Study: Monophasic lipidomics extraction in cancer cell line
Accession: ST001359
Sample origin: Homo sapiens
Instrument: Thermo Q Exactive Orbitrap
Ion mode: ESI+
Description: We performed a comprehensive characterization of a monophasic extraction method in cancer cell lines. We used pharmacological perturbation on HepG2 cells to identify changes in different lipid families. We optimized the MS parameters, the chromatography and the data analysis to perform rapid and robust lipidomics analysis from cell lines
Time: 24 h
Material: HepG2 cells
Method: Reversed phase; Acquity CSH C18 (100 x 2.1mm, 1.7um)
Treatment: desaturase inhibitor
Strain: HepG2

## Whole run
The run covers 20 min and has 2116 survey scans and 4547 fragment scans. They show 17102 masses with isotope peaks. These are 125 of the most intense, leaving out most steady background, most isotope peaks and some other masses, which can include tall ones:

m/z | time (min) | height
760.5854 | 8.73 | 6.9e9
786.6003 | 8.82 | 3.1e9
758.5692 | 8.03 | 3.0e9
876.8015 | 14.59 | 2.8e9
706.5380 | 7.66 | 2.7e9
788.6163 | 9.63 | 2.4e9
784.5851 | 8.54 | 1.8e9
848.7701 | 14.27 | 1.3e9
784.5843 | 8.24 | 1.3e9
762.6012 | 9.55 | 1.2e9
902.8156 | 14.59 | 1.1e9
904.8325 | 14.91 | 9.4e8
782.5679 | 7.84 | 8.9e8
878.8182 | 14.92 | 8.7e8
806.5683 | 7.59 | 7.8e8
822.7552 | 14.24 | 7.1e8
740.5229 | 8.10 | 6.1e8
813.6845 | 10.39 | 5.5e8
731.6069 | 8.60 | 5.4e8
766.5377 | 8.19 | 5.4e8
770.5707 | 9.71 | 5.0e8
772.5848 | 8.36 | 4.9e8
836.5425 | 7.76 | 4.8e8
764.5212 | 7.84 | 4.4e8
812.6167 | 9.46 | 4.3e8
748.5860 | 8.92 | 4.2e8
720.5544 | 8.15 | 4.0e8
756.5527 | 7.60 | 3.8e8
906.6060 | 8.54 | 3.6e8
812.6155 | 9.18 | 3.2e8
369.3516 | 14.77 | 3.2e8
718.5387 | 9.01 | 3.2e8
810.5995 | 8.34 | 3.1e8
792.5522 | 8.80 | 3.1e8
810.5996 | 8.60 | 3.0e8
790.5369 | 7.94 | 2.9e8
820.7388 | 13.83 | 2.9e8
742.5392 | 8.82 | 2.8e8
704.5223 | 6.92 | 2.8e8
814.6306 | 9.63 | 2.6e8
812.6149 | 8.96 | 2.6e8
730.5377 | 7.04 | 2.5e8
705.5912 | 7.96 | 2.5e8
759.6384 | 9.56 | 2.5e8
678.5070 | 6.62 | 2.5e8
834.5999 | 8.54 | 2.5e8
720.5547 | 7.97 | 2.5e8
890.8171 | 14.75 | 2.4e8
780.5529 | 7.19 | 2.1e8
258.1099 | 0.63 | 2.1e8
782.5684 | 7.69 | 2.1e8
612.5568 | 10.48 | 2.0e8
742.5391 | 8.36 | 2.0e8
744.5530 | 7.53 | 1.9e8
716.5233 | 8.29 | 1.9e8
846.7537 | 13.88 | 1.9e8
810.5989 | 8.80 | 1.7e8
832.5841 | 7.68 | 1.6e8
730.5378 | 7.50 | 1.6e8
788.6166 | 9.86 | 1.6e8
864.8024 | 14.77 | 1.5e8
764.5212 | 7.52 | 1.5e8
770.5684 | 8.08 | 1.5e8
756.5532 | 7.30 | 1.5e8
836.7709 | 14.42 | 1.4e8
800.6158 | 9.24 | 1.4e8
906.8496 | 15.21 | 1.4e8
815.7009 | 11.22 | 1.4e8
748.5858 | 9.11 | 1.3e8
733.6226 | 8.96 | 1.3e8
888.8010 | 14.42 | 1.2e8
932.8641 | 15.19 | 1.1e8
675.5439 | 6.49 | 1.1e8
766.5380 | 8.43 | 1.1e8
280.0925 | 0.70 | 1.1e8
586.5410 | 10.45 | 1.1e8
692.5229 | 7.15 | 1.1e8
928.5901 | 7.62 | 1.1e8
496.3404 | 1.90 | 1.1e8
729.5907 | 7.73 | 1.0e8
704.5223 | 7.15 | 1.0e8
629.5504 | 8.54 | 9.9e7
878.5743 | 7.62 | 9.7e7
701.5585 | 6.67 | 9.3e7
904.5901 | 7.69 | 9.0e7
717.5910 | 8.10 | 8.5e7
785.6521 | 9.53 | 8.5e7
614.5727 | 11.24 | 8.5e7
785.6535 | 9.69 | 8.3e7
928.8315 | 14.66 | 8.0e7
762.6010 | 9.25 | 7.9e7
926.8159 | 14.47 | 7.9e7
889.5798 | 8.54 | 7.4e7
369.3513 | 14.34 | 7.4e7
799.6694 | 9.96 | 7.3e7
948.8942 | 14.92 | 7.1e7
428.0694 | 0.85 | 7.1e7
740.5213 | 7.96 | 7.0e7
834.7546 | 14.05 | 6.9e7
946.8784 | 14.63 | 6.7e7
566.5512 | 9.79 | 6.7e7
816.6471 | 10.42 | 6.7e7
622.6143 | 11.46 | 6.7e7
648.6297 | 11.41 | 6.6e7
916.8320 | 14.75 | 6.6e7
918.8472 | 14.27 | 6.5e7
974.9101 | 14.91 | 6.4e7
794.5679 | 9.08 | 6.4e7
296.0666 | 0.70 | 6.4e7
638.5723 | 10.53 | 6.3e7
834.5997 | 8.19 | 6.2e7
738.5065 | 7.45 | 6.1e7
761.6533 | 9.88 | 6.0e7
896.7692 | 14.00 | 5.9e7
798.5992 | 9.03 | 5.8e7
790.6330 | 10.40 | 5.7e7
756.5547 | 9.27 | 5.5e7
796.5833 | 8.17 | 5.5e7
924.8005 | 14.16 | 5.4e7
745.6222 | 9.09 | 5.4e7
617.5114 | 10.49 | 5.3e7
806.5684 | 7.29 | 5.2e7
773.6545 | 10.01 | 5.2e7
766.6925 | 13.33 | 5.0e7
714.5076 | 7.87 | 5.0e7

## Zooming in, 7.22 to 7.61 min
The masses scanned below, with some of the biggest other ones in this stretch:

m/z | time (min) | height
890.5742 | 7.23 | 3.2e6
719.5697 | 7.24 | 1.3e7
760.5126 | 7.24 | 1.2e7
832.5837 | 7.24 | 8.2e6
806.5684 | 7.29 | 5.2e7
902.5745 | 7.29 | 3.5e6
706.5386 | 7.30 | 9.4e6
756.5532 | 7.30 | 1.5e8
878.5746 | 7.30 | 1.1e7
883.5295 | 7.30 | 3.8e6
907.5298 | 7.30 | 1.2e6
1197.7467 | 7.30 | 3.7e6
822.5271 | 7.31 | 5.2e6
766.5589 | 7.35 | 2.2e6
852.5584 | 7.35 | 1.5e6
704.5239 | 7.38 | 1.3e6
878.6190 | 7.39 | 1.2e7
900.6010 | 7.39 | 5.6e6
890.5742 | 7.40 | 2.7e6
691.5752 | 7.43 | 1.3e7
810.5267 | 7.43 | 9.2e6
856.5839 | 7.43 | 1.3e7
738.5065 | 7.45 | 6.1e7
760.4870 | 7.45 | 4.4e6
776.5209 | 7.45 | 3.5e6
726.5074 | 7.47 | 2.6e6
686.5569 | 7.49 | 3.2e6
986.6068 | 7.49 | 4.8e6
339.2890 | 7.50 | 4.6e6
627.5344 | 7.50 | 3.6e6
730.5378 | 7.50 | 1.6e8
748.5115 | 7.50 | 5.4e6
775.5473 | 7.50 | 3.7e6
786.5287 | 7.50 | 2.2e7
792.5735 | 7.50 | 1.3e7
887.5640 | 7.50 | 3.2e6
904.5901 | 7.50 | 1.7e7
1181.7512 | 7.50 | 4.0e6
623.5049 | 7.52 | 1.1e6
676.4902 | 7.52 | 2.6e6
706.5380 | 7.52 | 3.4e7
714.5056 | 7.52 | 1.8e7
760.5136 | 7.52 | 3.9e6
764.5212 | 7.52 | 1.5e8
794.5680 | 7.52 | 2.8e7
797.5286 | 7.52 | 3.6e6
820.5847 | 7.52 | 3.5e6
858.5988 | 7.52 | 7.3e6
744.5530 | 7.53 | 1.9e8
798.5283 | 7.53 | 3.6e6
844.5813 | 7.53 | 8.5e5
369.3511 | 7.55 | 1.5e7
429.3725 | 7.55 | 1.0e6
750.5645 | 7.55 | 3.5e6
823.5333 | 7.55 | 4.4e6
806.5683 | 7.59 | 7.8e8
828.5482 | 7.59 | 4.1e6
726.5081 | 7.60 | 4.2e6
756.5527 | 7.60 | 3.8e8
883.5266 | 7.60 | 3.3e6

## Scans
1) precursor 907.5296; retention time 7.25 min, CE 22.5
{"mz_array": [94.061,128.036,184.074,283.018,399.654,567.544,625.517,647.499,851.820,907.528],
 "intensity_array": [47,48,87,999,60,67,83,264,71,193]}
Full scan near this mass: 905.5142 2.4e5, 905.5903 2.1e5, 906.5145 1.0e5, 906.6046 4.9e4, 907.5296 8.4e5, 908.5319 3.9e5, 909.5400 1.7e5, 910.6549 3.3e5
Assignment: Likely formula C47H81O13P ([M+Na]+, ion C47H81NaO13P+). Estimated probability 0.95. Likely class: Glycerophospholipids.
Peaks:
- 283.018 = C6H13NaO9P+
- 907.528 = precursor

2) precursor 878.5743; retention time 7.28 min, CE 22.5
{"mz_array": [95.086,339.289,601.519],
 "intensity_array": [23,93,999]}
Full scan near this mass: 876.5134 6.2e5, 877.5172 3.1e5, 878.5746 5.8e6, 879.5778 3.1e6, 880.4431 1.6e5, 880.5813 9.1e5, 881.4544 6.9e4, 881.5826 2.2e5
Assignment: Likely formula C45H81O13P ([M+NH4]+, ion C45H85NO13P+). Estimated probability 0.92. Likely class: Glycerophospholipids.
Peaks:
- 339.289 = C21H39O3+
- 601.519 = C39H69O4+

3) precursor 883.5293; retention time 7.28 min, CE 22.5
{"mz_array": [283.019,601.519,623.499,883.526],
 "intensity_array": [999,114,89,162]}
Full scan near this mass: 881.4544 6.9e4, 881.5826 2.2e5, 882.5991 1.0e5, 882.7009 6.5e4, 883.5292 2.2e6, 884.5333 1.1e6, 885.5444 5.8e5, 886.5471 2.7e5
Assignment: Elutes with scan 2, and together they fit one molecule, C45H81O13P, as [M+NH4]+ there and [M+Na]+ here. So this ion is probably C45H81NaO13P+.
Peaks:
- 283.019 = C6H13NaO9P+
- 883.526 = precursor

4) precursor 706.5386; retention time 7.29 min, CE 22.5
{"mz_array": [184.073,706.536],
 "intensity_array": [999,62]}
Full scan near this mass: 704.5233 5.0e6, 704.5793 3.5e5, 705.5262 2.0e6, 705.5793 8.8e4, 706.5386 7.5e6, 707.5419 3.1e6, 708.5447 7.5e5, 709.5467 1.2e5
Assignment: Likely formula C38H76NO8P ([M+H]+, ion C38H77NO8P+). Estimated probability 0.97.
Peaks:
- 184.073 = C5H15NO4P+
- 706.536 = precursor

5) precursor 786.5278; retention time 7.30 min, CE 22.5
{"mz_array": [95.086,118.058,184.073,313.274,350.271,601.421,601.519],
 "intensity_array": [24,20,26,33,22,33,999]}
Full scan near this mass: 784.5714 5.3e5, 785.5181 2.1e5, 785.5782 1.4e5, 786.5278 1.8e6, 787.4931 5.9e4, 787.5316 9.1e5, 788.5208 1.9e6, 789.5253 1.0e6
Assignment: Fragments are those of a phosphatidylserine. Mass fits PS 36:3, C42H76NO10P, as [M+H]+. Sum composition; the individual chains are not resolved.
Peaks:
- 601.519 = C39H69O4+

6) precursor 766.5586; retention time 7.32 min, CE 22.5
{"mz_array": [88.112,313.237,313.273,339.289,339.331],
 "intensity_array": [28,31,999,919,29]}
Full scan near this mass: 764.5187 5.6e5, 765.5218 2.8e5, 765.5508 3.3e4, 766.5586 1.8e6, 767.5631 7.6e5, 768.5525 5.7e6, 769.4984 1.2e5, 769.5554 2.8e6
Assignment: Likely formula C40H77O10P ([M+NH4]+, ion C40H81NO10P+). Estimated probability 0.71.
Peaks:
- 313.273 = C19H37O3+
- 339.289 = C21H39O3+

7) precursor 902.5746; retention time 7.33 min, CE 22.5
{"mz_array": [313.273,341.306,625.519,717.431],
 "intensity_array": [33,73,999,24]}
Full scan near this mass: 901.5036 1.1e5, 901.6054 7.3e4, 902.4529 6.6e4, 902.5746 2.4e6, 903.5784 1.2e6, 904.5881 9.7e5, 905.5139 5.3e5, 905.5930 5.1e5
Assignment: Comes out with scan 1, and together they fit one molecule, C47H81O13P, as [M+Na]+ there and [M+NH4]+ here. [M+NH4]+ of PI 38:5, C47H81O13P (rule-based lipid annotation). Only the total of carbons and double bonds is known.
Peaks:
- 341.306 = C21H41O3+

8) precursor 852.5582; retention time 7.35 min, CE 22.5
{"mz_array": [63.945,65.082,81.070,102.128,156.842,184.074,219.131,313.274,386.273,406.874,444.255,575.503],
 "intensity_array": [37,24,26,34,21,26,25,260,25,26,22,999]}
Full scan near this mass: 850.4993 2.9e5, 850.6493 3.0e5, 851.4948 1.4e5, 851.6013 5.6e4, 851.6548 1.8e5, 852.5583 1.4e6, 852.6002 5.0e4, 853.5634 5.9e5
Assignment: Fragments are those of a phosphatidylinositol. Mass fits PI 34:2, C43H79O13P, as [M+NH4]+.
Peaks:
- 313.274 = C19H37O3+
- 575.503 = C37H67O4+

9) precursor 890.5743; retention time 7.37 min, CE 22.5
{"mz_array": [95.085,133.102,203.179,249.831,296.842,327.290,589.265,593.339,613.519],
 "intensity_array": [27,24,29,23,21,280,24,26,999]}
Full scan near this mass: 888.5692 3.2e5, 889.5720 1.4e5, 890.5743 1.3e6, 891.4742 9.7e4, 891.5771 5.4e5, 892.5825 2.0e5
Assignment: PI 37:4, C46H81O13P, [M+NH4]+; phosphatidylinositol by its class-specific fragments. Sum composition; the individual chains are not resolved.
Peaks:
- 327.290 = C20H39O3+
- 613.519 = C40H69O4+

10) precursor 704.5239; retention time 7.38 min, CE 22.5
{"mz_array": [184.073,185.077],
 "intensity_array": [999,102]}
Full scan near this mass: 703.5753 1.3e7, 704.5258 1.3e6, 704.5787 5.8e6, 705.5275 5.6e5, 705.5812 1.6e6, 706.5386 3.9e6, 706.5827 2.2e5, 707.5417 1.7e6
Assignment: Likely formula C38H74NO8P ([M+H]+, ion C38H75NO8P+). Estimated probability 1.00. Likely class: Glycerophospholipids.
Peaks:
- 184.073 = C5H15NO4P+

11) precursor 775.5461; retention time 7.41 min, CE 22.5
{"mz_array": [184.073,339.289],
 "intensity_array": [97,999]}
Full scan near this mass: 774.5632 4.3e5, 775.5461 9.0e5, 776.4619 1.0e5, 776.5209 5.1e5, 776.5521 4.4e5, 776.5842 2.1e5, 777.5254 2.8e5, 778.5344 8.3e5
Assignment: Likely formula C42H79O10P ([M+H]+, ion C42H80O10P+). Estimated probability 0.81.
Peaks:
- 339.289 = C21H39O3+

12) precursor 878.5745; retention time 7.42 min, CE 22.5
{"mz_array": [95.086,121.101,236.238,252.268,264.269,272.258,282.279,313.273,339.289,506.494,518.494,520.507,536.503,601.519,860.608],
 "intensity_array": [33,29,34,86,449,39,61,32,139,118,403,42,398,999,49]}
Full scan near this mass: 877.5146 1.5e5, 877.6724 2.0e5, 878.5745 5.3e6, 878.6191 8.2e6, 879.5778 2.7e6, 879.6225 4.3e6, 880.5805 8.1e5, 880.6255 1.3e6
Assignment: Composition C45H85NO13P+; not identified further. Estimated probability 0.96. Likely class: Glycerophospholipids. This scan alone may not settle the call. The spectrum may be mixed.
Peaks:
- 252.268 = C17H34N+
- 264.269 = C18H34N+
- 282.279 = C18H36NO+
- 339.289 = C21H39O3+
- 506.494 = C33H64NO2+
- 518.494 = C34H64NO2+
- 520.507 = C34H66NO2+
- 536.503 = C34H66NO3+
- 601.519 = C39H69O4+

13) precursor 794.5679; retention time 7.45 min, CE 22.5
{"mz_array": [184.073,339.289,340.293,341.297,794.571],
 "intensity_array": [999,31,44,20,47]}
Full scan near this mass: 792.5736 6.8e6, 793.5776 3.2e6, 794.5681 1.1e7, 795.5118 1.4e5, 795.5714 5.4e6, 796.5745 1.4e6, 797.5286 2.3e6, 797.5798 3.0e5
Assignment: Tentative composition C45H81NO8P+. Estimated probability 0.82. Likely class: Glycerophospholipids.
Peaks:
- 184.073 = C5H15NO4P+
- 794.571 = precursor

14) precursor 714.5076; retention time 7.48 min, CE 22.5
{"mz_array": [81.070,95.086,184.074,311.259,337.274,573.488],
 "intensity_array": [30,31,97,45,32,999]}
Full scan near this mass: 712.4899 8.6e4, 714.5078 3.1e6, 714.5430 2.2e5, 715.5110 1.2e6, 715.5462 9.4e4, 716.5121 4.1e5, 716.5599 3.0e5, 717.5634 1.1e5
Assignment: Composition C39H73NO8P+; not identified further. Estimated probability 1.00. Likely class: Glycerophospholipids.
Peaks:
- 184.074 = C5H15NO4P+
- 311.259 = C19H35O3+
- 573.488 = C37H65O4+

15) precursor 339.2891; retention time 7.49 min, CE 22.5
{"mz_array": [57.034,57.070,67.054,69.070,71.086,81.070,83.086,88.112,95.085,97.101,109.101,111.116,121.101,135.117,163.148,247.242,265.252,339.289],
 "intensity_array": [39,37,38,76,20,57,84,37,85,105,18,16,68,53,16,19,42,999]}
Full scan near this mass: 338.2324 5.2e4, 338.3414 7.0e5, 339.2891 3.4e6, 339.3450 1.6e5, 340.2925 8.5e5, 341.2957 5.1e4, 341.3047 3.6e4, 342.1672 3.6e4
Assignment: Appears at about the same time as scan 11, which has this ion among its fragments, so it may be a piece formed before the scan. Going by this scan only: Composition C21H39O3+; not identified further. May be an in-source fragment. Estimated probability 1.00.
Peaks:
- 57.034 = C3H5O+
- 57.070 = C4H9+
- 67.054 = C5H7+
- 69.070 = C5H9+
- 71.086 = C5H11+
- 81.070 = C6H9+
- 83.086 = C6H11+
- 95.085 = C7H11+
- 97.101 = C7H13+
- 109.101 = C8H13+
- 111.116 = C8H15+
- 121.101 = C9H13+
- 135.117 = C10H15+
- 163.148 = C12H19+
- 247.242 = C18H31+ (C3H8O3 lost)
- 265.252 = C18H33O+ (C3H6O2 lost)
- 339.289 = precursor

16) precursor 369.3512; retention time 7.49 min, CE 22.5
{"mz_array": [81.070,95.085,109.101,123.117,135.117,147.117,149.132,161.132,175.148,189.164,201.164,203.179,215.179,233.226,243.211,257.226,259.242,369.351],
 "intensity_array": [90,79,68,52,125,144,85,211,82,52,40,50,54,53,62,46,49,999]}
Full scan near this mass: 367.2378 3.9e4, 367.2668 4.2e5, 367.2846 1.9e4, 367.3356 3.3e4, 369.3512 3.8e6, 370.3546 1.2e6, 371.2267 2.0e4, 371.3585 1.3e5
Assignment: Composition C27H45+; not identified further. Estimated probability 1.00. Likely class: Steroids and steroid derivatives.
Peaks:
- 81.070 = C6H9+
- 95.085 = C7H11+
- 109.101 = C8H13+
- 123.117 = C9H15+
- 135.117 = C10H15+
- 147.117 = C11H15+
- 149.132 = C11H17+
- 161.132 = C12H17+
- 175.148 = C13H19+
- 189.164 = C14H21+
- 201.164 = C15H21+
- 203.179 = C15H23+
- 215.179 = C16H23+
- 233.226 = C17H29+
- 243.211 = C18H27+
- 257.226 = C19H29+
- 259.242 = C19H31+
- 369.351 = precursor

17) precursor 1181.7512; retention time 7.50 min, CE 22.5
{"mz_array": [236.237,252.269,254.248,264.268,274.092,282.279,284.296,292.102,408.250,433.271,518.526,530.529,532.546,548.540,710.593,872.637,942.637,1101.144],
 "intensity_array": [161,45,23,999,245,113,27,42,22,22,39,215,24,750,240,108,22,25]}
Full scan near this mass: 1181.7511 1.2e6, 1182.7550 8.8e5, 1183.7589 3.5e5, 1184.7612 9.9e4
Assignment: Likely formula C59H108N2O21 ([M+H]+, ion C59H109N2O21+). Estimated probability 0.96. Likely class: Sphingolipids.
Ranked candidates for C59H108N2O21 [M+H]+:
- 0.49 GM3 d18:1/18:0, CCCCCCCCCCCCCC=CC(O)C(COC1OC(CO)C(OC2OC(CO)C(O)C(OC3(C(=O)O)CC(O)C(NC(C)=O)C(C(O)C(O)CO)O3)C2O)C(O)C1O)NC(=O)CCCCCCCCCCCCCCCCC
- 0.08 CCCCCCCCCCCCCC=CC(O)C(COC1OC(CO)C(OC2OC(COC3(C(=O)O)CC(O)C(NC(C)=O)C(C(O)C(O)CO)O3)C(O)C(O)C2O)C(O)C1O)NC(=O)CCCCCCCCCCCCCCCCC
- 0.04 CCCCCCCCCCCCCC=CC(O)C(COC1OC(CO)C(OC2OC(CO)C(O)C(OC3C(C(=O)O)OC(C(O)C(O)CO)C(NC(C)=O)C3O)C2O)C(O)C1O)NC(=O)CCCCCCCCCCCCCCCCC
- 0.39 none of these
Peaks:
- 236.237 = C16H30N+
- 252.269 = C17H34N+
- 264.268 = C18H34N+
- 274.092 = C11H16NO7+
- 282.279 = C18H36NO+
- 292.102 = C11H18NO8+
- 710.593 = C42H80NO7+
- 872.637 = C47H88N2O12+•

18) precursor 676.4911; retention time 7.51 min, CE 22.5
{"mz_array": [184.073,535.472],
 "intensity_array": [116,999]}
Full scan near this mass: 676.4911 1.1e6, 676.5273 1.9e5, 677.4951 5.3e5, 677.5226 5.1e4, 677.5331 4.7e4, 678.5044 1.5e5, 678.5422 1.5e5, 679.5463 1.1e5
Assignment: Composition C36H71NO8P+; not identified further. Estimated probability 1.00.
Peaks:
- 184.073 = C5H15NO4P+
- 535.472 = C34H63O4+

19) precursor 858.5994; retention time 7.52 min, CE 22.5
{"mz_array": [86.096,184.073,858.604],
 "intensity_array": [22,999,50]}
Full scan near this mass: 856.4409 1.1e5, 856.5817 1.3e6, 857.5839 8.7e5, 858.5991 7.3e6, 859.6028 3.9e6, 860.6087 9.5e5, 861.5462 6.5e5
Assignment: Likely formula C50H84NO8P ([M+H]+, ion C50H85NO8P+). Estimated probability 0.97. Likely class: Glycerophospholipids.
Peaks:
- 184.073 = C5H15NO4P+
- 858.604 = precursor

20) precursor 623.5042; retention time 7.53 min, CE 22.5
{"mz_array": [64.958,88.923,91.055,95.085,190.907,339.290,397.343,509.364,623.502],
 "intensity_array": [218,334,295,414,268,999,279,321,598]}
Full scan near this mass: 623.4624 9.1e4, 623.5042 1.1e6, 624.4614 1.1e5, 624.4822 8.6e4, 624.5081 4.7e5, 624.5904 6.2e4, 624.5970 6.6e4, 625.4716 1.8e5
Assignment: By mass alone: 95.085 C7H11+, 91.055 C7H7+. Possible markers: 91.055 (benzyl or tropylium). No confident formula. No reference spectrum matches.

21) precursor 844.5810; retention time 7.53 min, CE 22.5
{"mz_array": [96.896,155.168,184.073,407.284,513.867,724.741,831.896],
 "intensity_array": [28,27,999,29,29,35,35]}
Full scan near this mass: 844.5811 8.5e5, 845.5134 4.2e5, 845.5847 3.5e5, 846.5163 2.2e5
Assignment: Level 4: C49H83NO8P+.
Peaks:
- 184.073 = C5H15NO4P+

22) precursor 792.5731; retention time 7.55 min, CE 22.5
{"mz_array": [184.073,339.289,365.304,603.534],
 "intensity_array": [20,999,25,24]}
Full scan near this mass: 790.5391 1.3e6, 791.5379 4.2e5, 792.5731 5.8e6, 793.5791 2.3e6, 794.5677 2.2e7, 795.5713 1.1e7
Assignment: Appears at about the same time as scan 11, and the two masses fit one molecule, C42H79O10P, as [M+H]+ there and [M+NH4]+ here. So this ion is probably C42H83NO10P+.
Peaks:
- 339.289 = C21H39O3+

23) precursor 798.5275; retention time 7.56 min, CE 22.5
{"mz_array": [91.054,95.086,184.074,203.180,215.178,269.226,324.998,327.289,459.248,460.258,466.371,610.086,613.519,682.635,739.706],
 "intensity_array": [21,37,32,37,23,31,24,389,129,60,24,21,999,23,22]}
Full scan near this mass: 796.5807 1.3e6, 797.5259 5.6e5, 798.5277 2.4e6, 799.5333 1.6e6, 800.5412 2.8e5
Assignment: PS 37:4, C43H76NO10P, [M+H]+; phosphatidylserine by its class-specific fragments.
Peaks:
- 327.289 = C20H39O3+
- 613.519 = C40H69O4+

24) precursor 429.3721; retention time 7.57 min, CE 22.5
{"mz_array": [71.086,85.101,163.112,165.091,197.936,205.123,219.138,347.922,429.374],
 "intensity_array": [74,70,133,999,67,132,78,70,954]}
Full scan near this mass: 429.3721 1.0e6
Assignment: Composition C29H49O2+; not identified further. Estimated probability 0.98.
Ranked candidates for C29H48O2 [M+H]+:
- 0.26 Cc1c(C)c2c(c(C)c1O)CCC(C)(C=CCC(C)CCCC(C)CCCC(C)C)O2
- 0.74 none of these
Peaks:
- 71.086 = C5H11+
- 85.101 = C6H13+
- 163.112 = C11H15O+
- 165.091 = C10H13O2+
- 205.123 = C13H17O2+
- 219.138 = C14H19O2+
- 429.374 = precursor

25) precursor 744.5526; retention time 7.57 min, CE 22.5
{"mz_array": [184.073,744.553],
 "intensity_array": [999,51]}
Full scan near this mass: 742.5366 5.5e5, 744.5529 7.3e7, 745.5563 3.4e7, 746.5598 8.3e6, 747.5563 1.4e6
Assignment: Likely formula C41H78NO8P ([M+H]+, ion C41H79NO8P+). Estimated probability 0.89.
Peaks:
- 184.073 = C5H15NO4P+
- 744.553 = precursor

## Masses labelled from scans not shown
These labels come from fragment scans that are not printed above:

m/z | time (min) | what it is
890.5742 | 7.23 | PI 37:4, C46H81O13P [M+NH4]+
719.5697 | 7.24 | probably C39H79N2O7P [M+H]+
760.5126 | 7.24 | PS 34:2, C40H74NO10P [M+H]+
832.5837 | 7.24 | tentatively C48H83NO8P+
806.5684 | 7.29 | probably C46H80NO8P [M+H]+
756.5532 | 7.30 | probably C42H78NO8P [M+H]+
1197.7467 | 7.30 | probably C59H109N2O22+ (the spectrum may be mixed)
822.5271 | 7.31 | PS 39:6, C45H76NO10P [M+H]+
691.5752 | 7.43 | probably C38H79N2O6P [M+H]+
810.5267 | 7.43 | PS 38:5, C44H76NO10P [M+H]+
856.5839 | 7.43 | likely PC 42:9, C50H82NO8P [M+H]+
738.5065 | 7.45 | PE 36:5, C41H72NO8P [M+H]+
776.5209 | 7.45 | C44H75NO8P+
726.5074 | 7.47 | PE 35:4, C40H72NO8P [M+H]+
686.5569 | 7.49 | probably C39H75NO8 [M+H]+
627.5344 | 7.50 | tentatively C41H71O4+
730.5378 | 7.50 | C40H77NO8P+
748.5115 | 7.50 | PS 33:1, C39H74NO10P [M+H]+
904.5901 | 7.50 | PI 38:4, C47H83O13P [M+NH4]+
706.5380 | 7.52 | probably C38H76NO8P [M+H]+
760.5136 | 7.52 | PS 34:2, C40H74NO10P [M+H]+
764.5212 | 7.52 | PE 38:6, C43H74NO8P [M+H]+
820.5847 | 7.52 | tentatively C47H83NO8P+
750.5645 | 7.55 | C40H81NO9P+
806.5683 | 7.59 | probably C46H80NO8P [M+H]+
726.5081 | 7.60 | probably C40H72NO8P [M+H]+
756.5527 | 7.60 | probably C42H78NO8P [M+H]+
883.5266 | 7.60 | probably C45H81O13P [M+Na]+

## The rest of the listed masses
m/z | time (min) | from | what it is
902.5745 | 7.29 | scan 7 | PI 38:5, C47H81O13P [M+NH4]+
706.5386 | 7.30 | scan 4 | probably C38H76NO8P [M+H]+
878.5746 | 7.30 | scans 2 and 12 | probably C45H81O13P [M+NH4]+
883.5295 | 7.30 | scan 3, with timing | probably [M+Na]+ of the molecule that gives 878.5746 (C45H81O13P)
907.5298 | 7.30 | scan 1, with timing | probably [M+Na]+ of the molecule that gives 902.5745 (PI 38:5)
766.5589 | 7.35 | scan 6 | probably C40H77O10P [M+NH4]+
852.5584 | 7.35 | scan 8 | PI 34:2, C43H79O13P [M+NH4]+
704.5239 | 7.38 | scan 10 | probably C38H74NO8P [M+H]+
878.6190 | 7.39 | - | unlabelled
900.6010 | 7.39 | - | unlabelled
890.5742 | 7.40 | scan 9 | PI 37:4, C46H81O13P [M+NH4]+
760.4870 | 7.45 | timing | probably [M+Na]+ of the molecule that gives 738.5065 (PE 36:5)
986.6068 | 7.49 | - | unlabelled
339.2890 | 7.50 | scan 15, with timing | C21H39O3+, probably an in-source fragment of the molecule that gives 775.5473 (C42H79O10P)
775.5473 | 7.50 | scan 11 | probably C42H79O10P [M+H]+
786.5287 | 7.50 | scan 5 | PS 36:3, C42H76NO10P [M+H]+
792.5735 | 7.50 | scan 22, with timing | probably [M+NH4]+ of the molecule that gives 775.5473 (C42H79O10P)
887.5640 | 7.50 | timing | probably [M+H]+ of the molecule that gives 904.5901 (PI 38:4)
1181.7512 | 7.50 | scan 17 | probably C59H108N2O21 [M+H]+
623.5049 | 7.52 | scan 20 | unlabelled
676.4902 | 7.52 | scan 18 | C36H71NO8P+
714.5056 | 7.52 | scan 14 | C39H73NO8P+
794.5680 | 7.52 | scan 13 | tentatively C45H81NO8P+
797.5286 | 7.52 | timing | probably [M+Na]+ of the molecule that gives 775.5473 (C42H79O10P)
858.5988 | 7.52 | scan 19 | probably C50H84NO8P [M+H]+
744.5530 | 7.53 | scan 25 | probably C41H78NO8P [M+H]+
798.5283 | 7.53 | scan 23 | PS 37:4, C43H76NO10P [M+H]+
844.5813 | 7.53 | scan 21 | C49H83NO8P+
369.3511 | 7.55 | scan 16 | C27H45+
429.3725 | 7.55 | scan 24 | C29H49O2+
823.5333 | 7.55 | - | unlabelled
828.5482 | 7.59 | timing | probably [M+Na]+ of the molecule that gives 806.5683 (C46H80NO8P)

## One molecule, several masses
- At 7.29 min, 2 masses probably come from one molecule, PI 38:5 (C47H81O13P): 902.5745 [M+NH4]+ and 907.5298 [M+Na]+.
- At 7.30 min, 2 masses probably come from one molecule, C45H81O13P: 878.5746 [M+NH4]+ and 883.5295 [M+Na]+.
- At 7.45 min, 2 masses probably come from one molecule, PE 36:5 (C41H72NO8P): 738.5065 [M+H]+ and 760.4870 [M+Na]+.
- At 7.50 min, 2 masses probably come from one molecule, PI 38:4 (C47H83O13P): 904.5901 [M+NH4]+ and 887.5640 [M+H]+.
- At 7.50 min, 4 masses probably come from one molecule, C42H79O10P: 775.5473 [M+H]+, 797.5286 [M+Na]+, 792.5735 [M+NH4]+ and 339.2890 fragment.
- At 7.59 min, 2 masses probably come from one molecule, C46H80NO8P: 806.5683 [M+H]+ and 828.5482 [M+Na]+.